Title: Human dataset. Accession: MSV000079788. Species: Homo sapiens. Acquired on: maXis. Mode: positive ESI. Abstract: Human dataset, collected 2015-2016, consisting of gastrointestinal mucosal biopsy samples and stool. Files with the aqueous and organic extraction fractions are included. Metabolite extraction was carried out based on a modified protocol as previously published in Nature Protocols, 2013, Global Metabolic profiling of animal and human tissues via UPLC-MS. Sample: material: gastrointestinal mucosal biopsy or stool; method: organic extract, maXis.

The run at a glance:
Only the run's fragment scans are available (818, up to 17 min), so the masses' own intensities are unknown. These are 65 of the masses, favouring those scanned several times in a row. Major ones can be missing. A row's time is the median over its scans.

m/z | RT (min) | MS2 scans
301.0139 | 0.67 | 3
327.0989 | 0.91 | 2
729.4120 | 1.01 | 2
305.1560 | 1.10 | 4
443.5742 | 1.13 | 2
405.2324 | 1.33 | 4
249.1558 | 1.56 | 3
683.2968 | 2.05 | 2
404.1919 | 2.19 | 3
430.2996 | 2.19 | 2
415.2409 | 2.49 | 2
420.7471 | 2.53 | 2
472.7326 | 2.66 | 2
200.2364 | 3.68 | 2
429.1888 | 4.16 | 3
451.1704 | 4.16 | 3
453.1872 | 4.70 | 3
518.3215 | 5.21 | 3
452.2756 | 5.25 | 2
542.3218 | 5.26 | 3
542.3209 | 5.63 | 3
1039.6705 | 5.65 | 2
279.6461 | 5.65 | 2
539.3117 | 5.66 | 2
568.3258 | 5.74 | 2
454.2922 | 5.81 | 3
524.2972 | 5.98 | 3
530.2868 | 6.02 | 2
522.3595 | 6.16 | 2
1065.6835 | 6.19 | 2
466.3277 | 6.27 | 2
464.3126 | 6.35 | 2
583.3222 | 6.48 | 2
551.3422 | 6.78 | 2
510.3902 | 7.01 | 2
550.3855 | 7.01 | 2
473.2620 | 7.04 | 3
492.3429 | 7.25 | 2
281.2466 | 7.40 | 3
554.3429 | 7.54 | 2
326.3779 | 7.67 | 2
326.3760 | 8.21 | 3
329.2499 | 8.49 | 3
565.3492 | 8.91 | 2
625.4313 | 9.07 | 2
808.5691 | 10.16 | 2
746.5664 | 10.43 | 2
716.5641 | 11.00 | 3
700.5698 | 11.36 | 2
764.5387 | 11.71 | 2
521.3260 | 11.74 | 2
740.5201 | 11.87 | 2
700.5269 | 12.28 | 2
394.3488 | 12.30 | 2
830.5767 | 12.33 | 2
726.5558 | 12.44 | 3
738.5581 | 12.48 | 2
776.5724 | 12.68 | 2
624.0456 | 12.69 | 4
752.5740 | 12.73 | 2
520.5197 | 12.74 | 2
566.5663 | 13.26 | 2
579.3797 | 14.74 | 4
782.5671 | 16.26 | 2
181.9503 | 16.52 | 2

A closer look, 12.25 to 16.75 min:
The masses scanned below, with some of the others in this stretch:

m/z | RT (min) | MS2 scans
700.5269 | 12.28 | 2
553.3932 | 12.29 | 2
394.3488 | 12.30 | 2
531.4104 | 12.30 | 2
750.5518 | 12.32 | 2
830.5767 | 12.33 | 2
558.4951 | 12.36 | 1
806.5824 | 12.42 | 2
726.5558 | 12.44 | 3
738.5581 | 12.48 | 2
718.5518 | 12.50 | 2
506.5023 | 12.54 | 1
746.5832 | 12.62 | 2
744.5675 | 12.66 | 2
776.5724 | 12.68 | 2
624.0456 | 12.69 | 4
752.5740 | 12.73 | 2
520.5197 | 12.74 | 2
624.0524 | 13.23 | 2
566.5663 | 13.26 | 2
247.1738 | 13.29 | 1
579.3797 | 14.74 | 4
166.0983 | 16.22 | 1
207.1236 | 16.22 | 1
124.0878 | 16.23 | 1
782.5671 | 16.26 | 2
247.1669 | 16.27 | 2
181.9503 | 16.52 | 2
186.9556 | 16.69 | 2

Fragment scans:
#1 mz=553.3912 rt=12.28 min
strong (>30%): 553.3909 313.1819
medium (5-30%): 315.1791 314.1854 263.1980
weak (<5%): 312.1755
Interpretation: Best ion formula, uncertain: C30H58NaO5S+. Confidence 0.67.
Possible structures for C30H58O5S [M+Na]+ (probability): Didodecyl 3,3'-sulphinylbispropionate, CCCCCCCCCCCCOC(=O)CC[S+]([O-])CCC(=O)OCCCCCCCCCCCC 35%; something else 65%
Assigned peaks: m/z 263.1980 C15H28NaO2+; m/z 313.1819 C17H29O3S+; m/z 553.3909 C30H58NaO5S+ (precursor)

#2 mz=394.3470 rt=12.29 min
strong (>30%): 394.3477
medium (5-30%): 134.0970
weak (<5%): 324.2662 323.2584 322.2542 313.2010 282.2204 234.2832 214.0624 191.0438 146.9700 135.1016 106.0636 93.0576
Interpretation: Likely DODPA, CC(C)(C)CC(C)(C)c1ccc(Nc2ccc(C(C)(C)CC(C)(C)C)cc2)cc1 (C28H43N, [M+H]+). Confidence 0.78.
Possible structures for C28H43N [M+H]+ (probability): DODPA, CC(C)(C)CC(C)(C)c1ccc(Nc2ccc(C(C)(C)CC(C)(C)C)cc2)cc1 78%; something else 22%
Assigned peaks: m/z 134.0970 C9H12N+; m/z 282.2204 C20H28N+ from *c1ccc(Nc2ccc(C(C)(C)CC(C)(C)C)cc2)cc1; m/z 323.2584 C23H33N+•; m/z 324.2662 C23H34N+ from *C(C)(C)c1ccc(Nc2ccc(C(C)(C)CC(C)(C)C)cc2)cc1; m/z 394.3477 C28H44N+ (precursor)

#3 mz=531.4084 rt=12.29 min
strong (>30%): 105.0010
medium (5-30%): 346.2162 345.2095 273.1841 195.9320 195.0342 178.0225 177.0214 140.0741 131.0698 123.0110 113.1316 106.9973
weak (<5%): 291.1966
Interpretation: Best ion formula, uncertain: C30H59O5S+. Confidence 0.54. Likely class: Carboxylic acids and derivatives.
Possible structures for C30H58O5S [M+H]+ (probability): Didodecyl 3,3'-sulphinylbispropionate, CCCCCCCCCCCCOC(=O)CC[S+]([O-])CCC(=O)OCCCCCCCCCCCC 16%; something else 84%
Assigned peaks: m/z 105.0010 C3H5O2S+; m/z 106.9973 C2H3O5+; m/z 113.1316 C8H17+; m/z 123.0110 C3H7O3S+; m/z 131.0698 C6H11O3+; m/z 177.0214 C6H9O4S+; m/z 273.1841 C18H25O2+; m/z 345.2095 C18H33O4S+ (loss of C12H26O)

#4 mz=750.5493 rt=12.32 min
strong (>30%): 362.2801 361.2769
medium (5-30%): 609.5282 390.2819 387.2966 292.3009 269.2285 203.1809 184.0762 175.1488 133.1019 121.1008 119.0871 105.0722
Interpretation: Small ions: 121.1008 C9H13+.

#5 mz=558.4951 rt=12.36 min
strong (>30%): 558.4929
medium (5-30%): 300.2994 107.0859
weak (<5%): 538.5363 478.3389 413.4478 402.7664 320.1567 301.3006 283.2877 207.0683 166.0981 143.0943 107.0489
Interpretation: Small ions: 107.0859 C8H11+, 107.0489 C7H7O+.

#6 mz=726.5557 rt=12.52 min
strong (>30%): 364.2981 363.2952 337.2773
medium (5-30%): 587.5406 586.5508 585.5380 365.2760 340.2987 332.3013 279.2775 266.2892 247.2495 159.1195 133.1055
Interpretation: Mass differences fit C2H8NO4P to 585.5380.

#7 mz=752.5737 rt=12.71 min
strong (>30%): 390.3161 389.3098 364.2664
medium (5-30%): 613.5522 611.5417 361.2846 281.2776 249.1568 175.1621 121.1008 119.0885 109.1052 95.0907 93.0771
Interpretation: Small ions: 121.1008 C9H13+.

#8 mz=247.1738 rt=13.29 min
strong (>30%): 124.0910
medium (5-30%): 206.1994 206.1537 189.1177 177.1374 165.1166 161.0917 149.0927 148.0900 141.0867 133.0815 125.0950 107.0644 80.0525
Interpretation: Possibly a dimer of the ion at 124.0910.

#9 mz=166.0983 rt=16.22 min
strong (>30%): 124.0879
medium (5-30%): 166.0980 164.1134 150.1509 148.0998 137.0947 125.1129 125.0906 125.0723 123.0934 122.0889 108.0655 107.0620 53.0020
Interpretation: Mass differences fit C2H2O to 124.0879.

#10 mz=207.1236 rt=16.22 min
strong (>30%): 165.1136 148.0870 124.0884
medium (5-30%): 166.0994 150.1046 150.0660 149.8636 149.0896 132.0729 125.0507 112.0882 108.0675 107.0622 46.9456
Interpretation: Best ion formula, uncertain: C10H15N4O+. Confidence 0.56.
Assigned peaks: m/z 148.0870 C8H10N3+ (loss of C2H5NO); m/z 150.0660 C7H8N3O+ (loss of C3H7N); m/z 165.1136 C8H13N4+ (loss of C2H2O)

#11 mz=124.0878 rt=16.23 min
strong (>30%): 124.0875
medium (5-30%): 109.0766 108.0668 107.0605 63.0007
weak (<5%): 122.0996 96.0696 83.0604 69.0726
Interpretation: Mass differences fit NH3 to 107.0605. Small ions: 107.0605 C6H7N2+, 83.0604 C4H7N2+.

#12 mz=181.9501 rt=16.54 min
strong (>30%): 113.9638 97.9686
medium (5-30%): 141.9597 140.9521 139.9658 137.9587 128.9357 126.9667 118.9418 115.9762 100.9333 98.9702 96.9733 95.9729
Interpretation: Reads as inorganic or metal-containing ion. Confidence 0.80.

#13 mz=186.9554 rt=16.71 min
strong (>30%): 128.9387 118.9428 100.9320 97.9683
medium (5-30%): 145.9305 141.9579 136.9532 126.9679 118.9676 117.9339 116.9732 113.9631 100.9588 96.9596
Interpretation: Reads as inorganic or metal-containing ion. A better scan would help confirm this. Confidence 0.78.

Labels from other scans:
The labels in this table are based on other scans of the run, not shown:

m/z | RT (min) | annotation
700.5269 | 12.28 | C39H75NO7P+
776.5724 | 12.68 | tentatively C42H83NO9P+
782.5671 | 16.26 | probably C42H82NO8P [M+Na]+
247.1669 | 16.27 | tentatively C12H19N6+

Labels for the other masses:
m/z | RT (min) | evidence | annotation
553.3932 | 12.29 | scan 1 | tentatively C30H58NaO5S+
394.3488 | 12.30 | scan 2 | likely DODPA, C28H43N [M+H]+, usually a lab contaminant
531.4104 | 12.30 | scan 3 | tentatively C30H59O5S+
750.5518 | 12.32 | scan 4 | not assigned
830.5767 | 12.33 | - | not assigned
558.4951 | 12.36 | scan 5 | not assigned
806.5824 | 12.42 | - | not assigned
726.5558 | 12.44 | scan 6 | not assigned
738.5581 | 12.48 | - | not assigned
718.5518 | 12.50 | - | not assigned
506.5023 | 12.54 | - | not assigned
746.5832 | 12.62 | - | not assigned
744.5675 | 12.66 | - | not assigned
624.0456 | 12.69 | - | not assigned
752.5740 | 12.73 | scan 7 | not assigned
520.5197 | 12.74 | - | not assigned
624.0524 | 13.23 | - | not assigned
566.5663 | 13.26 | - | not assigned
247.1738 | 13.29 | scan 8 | not assigned
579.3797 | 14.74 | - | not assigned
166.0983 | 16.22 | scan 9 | not assigned
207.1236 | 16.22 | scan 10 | tentatively C10H15N4O+
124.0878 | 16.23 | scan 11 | not assigned
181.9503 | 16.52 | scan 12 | probably an inorganic or metal-containing ion
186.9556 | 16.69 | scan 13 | probably an inorganic or metal-containing ion